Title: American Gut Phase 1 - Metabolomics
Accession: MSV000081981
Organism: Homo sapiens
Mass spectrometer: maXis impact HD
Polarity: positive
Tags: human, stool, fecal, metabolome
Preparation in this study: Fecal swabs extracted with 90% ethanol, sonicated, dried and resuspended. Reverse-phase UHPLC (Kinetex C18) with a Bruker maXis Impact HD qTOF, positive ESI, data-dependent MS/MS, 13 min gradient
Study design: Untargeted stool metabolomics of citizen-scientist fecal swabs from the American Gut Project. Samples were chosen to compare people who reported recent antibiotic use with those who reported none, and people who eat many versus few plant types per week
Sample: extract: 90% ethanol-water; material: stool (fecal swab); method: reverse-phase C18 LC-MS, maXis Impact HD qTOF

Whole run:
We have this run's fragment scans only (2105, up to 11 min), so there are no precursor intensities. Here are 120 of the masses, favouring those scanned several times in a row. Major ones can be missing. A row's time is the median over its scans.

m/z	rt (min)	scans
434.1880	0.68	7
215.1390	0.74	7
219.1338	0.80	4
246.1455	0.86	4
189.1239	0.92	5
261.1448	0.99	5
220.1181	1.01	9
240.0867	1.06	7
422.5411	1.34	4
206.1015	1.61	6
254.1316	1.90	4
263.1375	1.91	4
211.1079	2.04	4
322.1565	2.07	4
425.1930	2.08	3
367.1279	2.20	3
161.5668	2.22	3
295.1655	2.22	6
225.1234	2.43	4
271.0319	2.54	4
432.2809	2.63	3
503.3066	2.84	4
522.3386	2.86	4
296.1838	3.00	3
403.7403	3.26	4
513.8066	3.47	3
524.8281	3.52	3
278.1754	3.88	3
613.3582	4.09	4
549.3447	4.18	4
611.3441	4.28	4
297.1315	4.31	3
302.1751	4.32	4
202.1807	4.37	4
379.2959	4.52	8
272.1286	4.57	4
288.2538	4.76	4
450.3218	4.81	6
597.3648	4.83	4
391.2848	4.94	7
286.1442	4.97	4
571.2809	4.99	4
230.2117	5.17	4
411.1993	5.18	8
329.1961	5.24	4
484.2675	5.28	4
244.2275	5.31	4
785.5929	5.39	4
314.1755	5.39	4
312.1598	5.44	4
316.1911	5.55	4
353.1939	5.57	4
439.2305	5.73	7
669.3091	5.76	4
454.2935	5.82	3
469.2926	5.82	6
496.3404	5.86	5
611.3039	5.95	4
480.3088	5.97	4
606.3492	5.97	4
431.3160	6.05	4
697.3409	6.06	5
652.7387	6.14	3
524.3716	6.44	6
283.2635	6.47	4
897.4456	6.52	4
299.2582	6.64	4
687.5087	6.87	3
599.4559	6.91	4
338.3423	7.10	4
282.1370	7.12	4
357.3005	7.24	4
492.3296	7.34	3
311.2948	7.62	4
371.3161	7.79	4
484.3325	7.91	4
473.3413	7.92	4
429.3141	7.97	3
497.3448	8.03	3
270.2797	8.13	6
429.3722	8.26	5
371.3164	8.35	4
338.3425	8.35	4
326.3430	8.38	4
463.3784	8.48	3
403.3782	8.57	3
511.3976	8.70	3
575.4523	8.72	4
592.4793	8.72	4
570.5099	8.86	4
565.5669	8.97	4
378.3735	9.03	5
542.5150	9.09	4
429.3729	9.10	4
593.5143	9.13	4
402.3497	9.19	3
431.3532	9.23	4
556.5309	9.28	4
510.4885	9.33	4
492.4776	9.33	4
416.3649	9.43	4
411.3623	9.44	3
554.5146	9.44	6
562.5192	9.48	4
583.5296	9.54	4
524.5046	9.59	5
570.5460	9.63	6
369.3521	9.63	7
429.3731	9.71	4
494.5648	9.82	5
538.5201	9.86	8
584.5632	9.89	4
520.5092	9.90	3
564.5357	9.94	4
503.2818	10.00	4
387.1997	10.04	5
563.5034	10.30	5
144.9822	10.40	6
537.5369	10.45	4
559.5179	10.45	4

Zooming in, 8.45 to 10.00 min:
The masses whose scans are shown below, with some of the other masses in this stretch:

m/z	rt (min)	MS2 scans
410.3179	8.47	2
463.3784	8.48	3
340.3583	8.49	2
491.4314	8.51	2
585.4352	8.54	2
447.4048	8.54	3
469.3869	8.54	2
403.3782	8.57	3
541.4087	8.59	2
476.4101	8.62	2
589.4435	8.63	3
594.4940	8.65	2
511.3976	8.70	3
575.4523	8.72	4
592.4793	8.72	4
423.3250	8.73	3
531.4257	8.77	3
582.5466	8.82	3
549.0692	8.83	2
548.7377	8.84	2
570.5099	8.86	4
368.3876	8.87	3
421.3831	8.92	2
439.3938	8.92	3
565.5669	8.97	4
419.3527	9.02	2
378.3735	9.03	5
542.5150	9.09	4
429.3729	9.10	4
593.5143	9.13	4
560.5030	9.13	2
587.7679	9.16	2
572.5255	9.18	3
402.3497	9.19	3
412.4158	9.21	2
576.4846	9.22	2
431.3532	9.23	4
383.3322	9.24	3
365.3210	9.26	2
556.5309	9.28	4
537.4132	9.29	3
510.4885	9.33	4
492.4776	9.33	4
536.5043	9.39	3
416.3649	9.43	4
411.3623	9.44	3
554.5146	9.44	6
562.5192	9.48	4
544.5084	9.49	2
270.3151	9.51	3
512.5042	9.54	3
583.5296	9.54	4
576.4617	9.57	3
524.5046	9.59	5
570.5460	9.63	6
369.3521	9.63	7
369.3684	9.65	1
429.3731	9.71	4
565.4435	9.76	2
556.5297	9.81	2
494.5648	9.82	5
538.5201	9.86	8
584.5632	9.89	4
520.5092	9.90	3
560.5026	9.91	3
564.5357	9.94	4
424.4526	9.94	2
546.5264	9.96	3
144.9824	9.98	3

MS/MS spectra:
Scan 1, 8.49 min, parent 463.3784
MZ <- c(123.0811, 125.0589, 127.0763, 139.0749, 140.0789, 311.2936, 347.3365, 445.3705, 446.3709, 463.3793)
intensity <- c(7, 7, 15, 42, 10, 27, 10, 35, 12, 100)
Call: Fragments with one fitting formula: 127.0763 C7H11O2+, 123.0811 C8H11O+.

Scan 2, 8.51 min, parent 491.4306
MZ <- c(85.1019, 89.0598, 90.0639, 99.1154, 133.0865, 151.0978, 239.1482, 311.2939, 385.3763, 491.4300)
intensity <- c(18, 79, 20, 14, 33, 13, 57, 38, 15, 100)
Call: Ion C28H59O6+, likely [M+H]+ of C28H58O6; structure open.

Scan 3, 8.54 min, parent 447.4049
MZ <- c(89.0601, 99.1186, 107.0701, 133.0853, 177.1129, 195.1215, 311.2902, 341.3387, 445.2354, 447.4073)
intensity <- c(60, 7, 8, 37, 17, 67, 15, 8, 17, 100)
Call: Ion C26H55O5+, likely [M+H]+ of C26H54O5; structure open.
Peak formulas, by exact mass:
- 447.4073 = C26H55O5+ precursor
- 107.0701 = C4H11O3+
Candidates for C26H54O5 [M+H]+, with the chance of each:
- 2-[2-[2-(2-octadecoxyethoxy)ethoxy]ethoxy]ethanol, CCCCCCCCCCCCCCCCCCOCCOCCOCCOCCO 0.49
- other 0.51

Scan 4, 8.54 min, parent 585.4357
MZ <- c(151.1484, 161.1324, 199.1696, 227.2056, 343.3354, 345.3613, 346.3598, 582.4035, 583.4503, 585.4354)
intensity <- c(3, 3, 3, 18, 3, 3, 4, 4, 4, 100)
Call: Best ion formula, uncertain: C31H62NaO8+. This scan alone may not settle the call.

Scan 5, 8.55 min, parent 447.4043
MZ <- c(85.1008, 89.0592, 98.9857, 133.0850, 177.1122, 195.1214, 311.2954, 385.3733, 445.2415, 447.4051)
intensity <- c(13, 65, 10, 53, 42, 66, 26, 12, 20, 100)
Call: Best ion formula, uncertain: C26H55O5+. This scan alone may not settle the call.

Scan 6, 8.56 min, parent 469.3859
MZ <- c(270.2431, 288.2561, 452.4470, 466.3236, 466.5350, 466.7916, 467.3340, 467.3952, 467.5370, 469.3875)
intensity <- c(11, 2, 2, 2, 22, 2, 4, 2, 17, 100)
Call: Appears at about the same time as scan 3, and together they fit one molecule, C26H54O5, as [M+H]+ there and [M+Na]+ here. The ion is then C26H54NaO5+.

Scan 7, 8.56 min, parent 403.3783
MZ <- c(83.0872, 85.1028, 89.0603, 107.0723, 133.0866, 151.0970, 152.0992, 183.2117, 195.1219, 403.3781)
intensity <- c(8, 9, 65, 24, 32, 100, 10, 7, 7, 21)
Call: Ion C24H51O4+, likely [M+H]+ of C24H50O4; structure open. This scan alone may not settle the call.
Peak formulas, by exact mass:
- 403.3781 = C24H51O4+ precursor
- 183.2117 = C13H27+
- 151.0970 = C6H15O4+
Candidates for C24H50O4 [M+H]+, with the chance of each:
- 2-[2-(2-octadecoxyethoxy)ethoxy]ethanol, CCCCCCCCCCCCCCCCCCOCCOCCOCCO 0.31
- other 0.69

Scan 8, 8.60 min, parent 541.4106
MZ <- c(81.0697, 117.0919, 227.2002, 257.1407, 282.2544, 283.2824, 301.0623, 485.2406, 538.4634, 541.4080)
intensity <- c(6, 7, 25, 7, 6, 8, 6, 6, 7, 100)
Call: Fragments with one fitting formula: 117.0919 C6H13O2+, 81.0697 C6H9+.

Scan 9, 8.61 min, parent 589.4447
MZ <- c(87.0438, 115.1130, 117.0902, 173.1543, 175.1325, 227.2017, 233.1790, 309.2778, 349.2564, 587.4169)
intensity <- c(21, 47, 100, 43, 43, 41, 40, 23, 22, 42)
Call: Best ion formula, uncertain: C36H61O6+. This scan alone may not settle the call.

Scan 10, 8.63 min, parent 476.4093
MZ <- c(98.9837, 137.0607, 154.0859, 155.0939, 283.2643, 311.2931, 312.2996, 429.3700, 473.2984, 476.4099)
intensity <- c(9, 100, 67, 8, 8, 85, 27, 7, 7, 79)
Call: Ion C30H54NO3+, likely [M+H]+ of C30H53NO3; structure open. Class: Phenols.
Peak formulas, by exact mass:
- 476.4099 = C30H54NO3+ precursor
- 283.2643 = C18H35O2+
- 154.0859 = C8H12NO2+
- 137.0607 = C8H9O2+
Candidates for C30H53NO3 [M+H]+, with the chance of each:
- N-[2-(3,4-dihydroxyphenyl)ethyl]docosanamide, CCCCCCCCCCCCCCCCCCCCCC(=O)NCCc1ccc(O)c(O)c1 (in silico) 0.21
- other 0.79

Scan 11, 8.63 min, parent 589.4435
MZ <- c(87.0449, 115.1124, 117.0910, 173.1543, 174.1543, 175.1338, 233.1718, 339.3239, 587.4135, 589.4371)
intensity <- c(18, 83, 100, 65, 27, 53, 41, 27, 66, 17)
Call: Best ion formula, uncertain: C36H61O6+. This scan alone may not settle the call.
Peak formulas, by exact mass:
- 175.1338 = C9H19O3+
- 173.1543 = C10H21O2+
- 117.0910 = C6H13O2+
- 115.1124 = C7H15O+
- 87.0449 = C4H7O2+

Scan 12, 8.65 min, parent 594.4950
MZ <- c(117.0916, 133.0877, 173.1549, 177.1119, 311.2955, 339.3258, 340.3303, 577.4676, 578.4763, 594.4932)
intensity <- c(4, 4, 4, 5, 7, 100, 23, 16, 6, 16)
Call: Ion C32H68NO8+, likely [M+NH4]+ of C32H64O8; structure open. Some main peaks are unassigned, so the spectrum may be mixed.

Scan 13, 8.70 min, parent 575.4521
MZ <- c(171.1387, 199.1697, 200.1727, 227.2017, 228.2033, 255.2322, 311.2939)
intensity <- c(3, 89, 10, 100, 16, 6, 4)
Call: Likely CCCCCCCCCCCC(=O)OCCOCCOCCOCCOCCOC(=O)CCCCCCCCC or a close isomer (C32H62O8, [M+H]+).
Peak formulas, by exact mass:
- 311.2939 = C20H39O2+
- 255.2322 = C16H31O2+
- 227.2017 = C14H27O2+
- 199.1697 = C12H23O2+

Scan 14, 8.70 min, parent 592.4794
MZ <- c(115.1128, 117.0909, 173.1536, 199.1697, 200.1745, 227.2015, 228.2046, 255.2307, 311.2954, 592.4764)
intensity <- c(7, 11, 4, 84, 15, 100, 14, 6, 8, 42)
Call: Elutes with scan 13, and the two masses fit one molecule, C32H62O8, as [M+H]+ there and [M+NH4]+ here. So this ion is probably C32H66NO8+.
Peak formulas, by exact mass:
- 592.4764 = C32H66NO8+ precursor
- 311.2954 = C20H39O2+
- 227.2015 = C14H27O2+
- 199.1697 = C12H23O2+
- 173.1536 = C10H21O2+
- 117.0909 = C6H13O2+
- 115.1128 = C7H15O+

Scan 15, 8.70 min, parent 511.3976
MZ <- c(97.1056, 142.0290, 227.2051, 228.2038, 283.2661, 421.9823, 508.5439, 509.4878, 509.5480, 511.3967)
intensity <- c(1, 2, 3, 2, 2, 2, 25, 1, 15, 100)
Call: Best ion formula, uncertain: C28H56NaO6+. This scan alone may not settle the call.

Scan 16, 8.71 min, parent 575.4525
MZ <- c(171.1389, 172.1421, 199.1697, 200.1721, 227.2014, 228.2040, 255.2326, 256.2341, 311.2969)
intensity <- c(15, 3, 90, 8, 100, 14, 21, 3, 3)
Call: Likely CCCCCCCCCCCC(=O)OCCOCCOCCOCCOCCOC(=O)CCCCCCCCC or a close isomer (C32H62O8, [M+H]+). Class: Glycerolipids.
Peak formulas, by exact mass:
- 255.2326 = C16H31O2+
- 227.2014 = C14H27O2+
- 199.1697 = C12H23O2+
- 171.1389 = C10H19O2+

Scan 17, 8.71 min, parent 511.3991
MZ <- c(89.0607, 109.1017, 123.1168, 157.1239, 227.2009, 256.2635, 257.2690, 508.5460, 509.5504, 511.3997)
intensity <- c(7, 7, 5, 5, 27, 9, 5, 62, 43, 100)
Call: Best ion formula, uncertain: C28H56NaO6+. This scan alone may not settle the call.

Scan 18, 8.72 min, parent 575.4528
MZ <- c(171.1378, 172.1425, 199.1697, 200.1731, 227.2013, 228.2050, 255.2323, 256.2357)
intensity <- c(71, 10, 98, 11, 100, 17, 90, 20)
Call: Best ion formula, uncertain: C32H63O8+.
Peak formulas, by exact mass:
- 255.2323 = C16H31O2+
- 227.2013 = C14H27O2+
- 199.1697 = C12H23O2+
- 171.1378 = C10H19O2+
Candidates for C32H62O8 [M+H]+, with the chance of each:
- CCCCCCCCCCCCCC(=O)OCCOCCOCCOCCOCCOC(=O)CCCCCCC (in silico) 0.16
- other 0.84

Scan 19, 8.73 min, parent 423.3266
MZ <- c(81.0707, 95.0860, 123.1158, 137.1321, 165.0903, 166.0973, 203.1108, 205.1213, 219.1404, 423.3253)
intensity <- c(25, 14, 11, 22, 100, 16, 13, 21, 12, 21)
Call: Composition C29H43O2+; not identified further. This scan alone may not settle the call.
Peak formulas, by exact mass:
- 423.3253 = C29H43O2+ precursor
- 165.0903 = C10H13O2+
- 137.1321 = C10H17+
- 95.0860 = C7H11+
- 81.0707 = C6H9+
Candidates, with the chance of each:
- Vatiquinone, CC(C)=CCCC(C)=CCCC(C)=CCCC(C)(O)CCC1=C(C)C(=O)C(C)=C(C)C1=O as [M+H-H2O]+ 0.29
- CC(C)=CCCC(C)=CC=CC(C)=CCCC1(C)CCc2c(C)c(O)c(C)c(C)c2O1 as [M+H]+ 0.24
- other 0.47

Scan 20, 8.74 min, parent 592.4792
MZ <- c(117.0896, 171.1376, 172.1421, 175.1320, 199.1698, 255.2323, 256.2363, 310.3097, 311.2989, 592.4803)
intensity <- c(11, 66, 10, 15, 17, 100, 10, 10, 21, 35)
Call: Elutes with scan 13, and together they fit one molecule, C32H62O8, as [M+H]+ there and [M+NH4]+ here. That would make the ion C32H66NO8+.
Peak formulas, by exact mass:
- 592.4803 = C32H66NO8+ precursor
- 310.3097 = C20H40NO+
- 255.2323 = C16H31O2+
- 199.1698 = C12H23O2+
- 171.1376 = C10H19O2+

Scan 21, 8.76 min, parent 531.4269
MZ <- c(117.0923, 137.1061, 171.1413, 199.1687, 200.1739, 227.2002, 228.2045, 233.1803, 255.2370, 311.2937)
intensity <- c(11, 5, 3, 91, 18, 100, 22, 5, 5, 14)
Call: Composition C30H59O7+; not identified further. This scan alone may not settle the call.
Peak formulas, by exact mass:
- 311.2937 = C20H39O2+
- 227.2002 = C14H27O2+
- 199.1687 = C12H23O2+
Candidates for C30H58O7 [M+H]+, with the chance of each:
- CCCCCCCCC(=O)OCC(C)OCC(C)OCC(C)OCC(C)OC(=O)CCCCCCCC 0.07
- CC(C)CCCCCC(=O)OCC(C)OCC(C)OCC(C)OCC(C)OC(=O)CCCCCC(C)C 0.04
- other 0.89

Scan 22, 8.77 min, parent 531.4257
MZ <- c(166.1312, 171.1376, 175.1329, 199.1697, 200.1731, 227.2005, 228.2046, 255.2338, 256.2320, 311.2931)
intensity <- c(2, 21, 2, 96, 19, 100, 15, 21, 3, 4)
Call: Composition C30H59O7+; not identified further. This scan alone may not settle the call.
Peak formulas, by exact mass:
- 227.2005 = C14H27O2+
- 199.1697 = C12H23O2+
- 171.1376 = C10H19O2+
Candidates for C30H58O7 [M+H]+, with the chance of each:
- CCCCCCCCC(=O)OCC(C)OCC(C)OCC(C)OCC(C)OC(=O)CCCCCCCC 0.07
- CC(C)CCCCCC(=O)OCC(C)OCC(C)OCC(C)OCC(C)OC(=O)CCCCCC(C)C 0.04
- other 0.89

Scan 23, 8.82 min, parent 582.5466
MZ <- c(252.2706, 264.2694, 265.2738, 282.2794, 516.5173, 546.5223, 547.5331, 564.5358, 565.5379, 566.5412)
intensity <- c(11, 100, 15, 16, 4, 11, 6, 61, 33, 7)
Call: Tentatively the lipid Cer 36:1;O3 (C36H71NO4, [M+H]+). This scan alone may not settle the call.
Peak formulas, by exact mass:
- 564.5358 = C36H70NO3+ (loss of H2O)
- 282.2794 = C18H36NO+
- 264.2694 = C18H34N+

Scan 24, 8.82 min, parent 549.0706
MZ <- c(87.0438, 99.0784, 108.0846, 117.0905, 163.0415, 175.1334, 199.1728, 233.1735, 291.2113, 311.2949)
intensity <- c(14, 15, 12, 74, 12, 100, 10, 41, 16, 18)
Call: Fragments with one fitting formula: 87.0438 C4H7O2+.

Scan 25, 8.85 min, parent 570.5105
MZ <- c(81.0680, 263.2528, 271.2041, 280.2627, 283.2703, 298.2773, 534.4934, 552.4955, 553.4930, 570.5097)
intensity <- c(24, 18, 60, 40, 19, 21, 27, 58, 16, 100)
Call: Best ion formula, uncertain: C34H68NO5+.

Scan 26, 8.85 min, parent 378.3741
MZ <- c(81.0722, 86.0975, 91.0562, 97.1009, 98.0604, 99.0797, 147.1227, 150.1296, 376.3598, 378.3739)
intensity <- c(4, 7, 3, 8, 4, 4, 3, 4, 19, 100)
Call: Fragments with one fitting formula: 98.0604 C5H8NO+, 97.1009 C7H13+.

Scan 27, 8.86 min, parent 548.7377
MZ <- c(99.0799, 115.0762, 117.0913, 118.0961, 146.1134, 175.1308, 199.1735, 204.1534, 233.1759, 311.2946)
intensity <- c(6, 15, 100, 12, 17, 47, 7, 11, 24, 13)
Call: Fragments with one fitting formula: 117.0913 C6H13O2+, 115.0762 C6H11O2+.

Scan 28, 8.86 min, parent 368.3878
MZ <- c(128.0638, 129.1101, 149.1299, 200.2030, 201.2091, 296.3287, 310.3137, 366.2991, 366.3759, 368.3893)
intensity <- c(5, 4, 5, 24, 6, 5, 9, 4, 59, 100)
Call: Best ion formula, uncertain: C24H50NO+. This scan alone may not settle the call.

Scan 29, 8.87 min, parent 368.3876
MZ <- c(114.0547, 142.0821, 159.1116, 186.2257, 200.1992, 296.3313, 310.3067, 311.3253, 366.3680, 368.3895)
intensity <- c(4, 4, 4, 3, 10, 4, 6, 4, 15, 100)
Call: Best ion formula, uncertain: C24H50NO+. This scan alone may not settle the call.

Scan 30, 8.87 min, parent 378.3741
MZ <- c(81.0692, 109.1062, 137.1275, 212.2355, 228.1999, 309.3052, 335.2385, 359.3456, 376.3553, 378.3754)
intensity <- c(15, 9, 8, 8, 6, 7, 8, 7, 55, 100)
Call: Best ion formula, uncertain: C25H48NO+. This scan alone may not settle the call.

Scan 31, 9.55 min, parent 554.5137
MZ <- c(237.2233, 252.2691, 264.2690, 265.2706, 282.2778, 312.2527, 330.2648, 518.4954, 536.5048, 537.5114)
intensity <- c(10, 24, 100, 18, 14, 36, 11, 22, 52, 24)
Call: Ion C34H68NO4+, likely [M+H]+ of C34H67NO4; structure open.
Peak formulas, by exact mass:
- 536.5048 = C34H66NO3+ (loss of H2O)
- 518.4954 = C34H64NO2+ (loss of 2 H2O)
- 330.2648 = C18H36NO4+
- 312.2527 = C18H34NO3+
- 264.2690 = C18H34N+
- 252.2691 = C17H34N+

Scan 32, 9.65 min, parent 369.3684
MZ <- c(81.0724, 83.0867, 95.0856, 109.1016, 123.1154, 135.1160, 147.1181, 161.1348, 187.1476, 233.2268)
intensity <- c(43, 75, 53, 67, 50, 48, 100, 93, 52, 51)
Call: Fragments with one fitting formula: 109.1016 C8H13+, 95.0856 C7H11+.

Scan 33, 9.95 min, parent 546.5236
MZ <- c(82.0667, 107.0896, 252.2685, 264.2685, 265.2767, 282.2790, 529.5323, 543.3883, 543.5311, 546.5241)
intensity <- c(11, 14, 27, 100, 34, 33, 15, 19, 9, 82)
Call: Composition C36H68NO2+; not identified further. Class: Sphingolipids.
Peak formulas, by exact mass:
- 546.5241 = C36H68NO2+ precursor
- 282.2790 = C18H36NO+
- 264.2685 = C18H34N+
- 252.2685 = C17H34N+

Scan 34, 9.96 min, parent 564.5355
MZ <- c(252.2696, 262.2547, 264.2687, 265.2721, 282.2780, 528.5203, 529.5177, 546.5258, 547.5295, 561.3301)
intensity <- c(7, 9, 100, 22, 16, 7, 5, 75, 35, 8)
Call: Cer 18:1;O2/18:1, C36H69NO3, [M+H]+; ceramide by its class-specific fragments.
Peak formulas, by exact mass:
- 546.5258 = C36H68NO2+ (loss of H2O)
- 264.2687 = C18H34N+
- 252.2696 = C17H34N+

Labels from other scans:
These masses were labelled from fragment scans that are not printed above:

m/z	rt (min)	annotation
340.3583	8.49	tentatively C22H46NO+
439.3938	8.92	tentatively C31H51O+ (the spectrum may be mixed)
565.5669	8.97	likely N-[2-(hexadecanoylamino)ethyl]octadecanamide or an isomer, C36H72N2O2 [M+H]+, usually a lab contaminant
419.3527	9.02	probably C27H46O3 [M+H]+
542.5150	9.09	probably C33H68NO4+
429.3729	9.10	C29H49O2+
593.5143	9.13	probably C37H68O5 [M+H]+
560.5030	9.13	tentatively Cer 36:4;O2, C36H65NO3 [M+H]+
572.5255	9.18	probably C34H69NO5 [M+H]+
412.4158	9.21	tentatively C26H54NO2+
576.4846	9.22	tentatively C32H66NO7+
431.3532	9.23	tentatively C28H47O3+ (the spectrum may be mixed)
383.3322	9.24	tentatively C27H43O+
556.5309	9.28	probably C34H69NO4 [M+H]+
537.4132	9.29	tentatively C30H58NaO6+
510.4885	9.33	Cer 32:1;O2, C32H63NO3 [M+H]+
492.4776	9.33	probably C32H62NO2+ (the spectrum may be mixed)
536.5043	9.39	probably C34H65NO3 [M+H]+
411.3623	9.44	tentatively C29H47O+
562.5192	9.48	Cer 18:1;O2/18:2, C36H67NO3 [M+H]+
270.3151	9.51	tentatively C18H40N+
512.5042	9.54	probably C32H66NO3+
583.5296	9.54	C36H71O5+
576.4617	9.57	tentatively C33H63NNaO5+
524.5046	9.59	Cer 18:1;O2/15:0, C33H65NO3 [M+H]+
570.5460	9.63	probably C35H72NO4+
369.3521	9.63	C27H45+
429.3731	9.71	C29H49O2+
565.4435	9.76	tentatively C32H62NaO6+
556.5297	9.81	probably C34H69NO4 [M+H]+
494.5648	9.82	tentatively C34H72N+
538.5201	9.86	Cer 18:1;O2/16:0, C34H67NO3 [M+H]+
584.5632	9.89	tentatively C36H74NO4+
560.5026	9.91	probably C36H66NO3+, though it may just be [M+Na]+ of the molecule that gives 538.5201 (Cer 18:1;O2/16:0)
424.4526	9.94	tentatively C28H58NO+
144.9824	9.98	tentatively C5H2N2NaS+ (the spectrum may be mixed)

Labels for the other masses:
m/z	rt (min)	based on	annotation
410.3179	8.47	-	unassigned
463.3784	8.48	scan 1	unassigned
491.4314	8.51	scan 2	probably C28H58O6 [M+H]+
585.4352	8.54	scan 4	tentatively C31H62NaO8+
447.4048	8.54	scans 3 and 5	probably C26H54O5 [M+H]+
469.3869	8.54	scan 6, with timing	probably [M+Na]+ of the molecule that gives 447.4048 (C26H54O5)
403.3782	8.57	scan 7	probably C24H50O4 [M+H]+
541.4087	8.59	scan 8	unassigned
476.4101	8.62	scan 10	probably C30H53NO3 [M+H]+
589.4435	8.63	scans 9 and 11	tentatively C36H61O6+
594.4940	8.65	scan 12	probably C32H64O8 [M+NH4]+ (the spectrum may be mixed)
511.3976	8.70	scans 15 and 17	tentatively C28H56NaO6+
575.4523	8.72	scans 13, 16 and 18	likely CCCCCCCCCCCC(=O)OCCOCCOCCOCCOCCOC(=O)CCCCCCCCC or an isomer, C32H62O8 [M+H]+, usually a lab contaminant
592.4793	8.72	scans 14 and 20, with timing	probably [M+NH4]+ of the molecule that gives 575.4523 (C32H62O8), usually a lab contaminant
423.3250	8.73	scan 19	probably C29H43O2+
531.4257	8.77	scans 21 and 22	probably C30H59O7+
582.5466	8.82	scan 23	tentatively Cer 36:1;O3, C36H71NO4 [M+H]+
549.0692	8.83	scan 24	unassigned
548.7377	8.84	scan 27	unassigned
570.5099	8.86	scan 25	tentatively C34H68NO5+
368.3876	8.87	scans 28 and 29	tentatively C24H50NO+
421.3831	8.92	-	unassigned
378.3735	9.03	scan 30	tentatively C25H48NO+
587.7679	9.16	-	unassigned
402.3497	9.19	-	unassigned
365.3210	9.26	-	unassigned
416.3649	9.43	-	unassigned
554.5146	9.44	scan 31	probably C34H67NO4 [M+H]+
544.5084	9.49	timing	probably [M+H-H2O]+ of the molecule that gives 562.5192 (Cer 18:1;O2/18:2)
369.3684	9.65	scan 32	unassigned
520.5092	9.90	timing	probably [M+H-H2O]+ of the molecule that gives 538.5201 (Cer 18:1;O2/16:0)
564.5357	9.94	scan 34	Cer 18:1;O2/18:1, C36H69NO3 [M+H]+
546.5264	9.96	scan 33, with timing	probably [M+H-H2O]+ of the molecule that gives 564.5357 (Cer 18:1;O2/18:1)

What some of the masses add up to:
- At 8.54 min, 2 masses probably come from one molecule, C26H54O5: 447.4048 [M+H]+ and 469.3869 [M+Na]+.
- At 8.72 min, 2 masses probably come from one molecule, likely CCCCCCCCCCCC(=O)OCCOCCOCCOCCOCCOC(=O)CCCCCCCCC or an isomer (C32H62O8), usually a lab contaminant: 575.4523 [M+H]+ and 592.4793 [M+NH4]+.
- At 9.48 min, 2 masses probably come from one molecule, Cer 18:1;O2/18:2 (C36H67NO3): 562.5192 [M+H]+ and 544.5084 [M+H-H2O]+.
- At 9.86 min, 2 masses probably come from one molecule, Cer 18:1;O2/16:0 (C34H67NO3): 538.5201 [M+H]+ and 520.5092 [M+H-H2O]+.
- At 9.94 min, 2 masses probably come from one molecule, Cer 18:1;O2/18:1 (C36H69NO3): 564.5357 [M+H]+ and 546.5264 [M+H-H2O]+.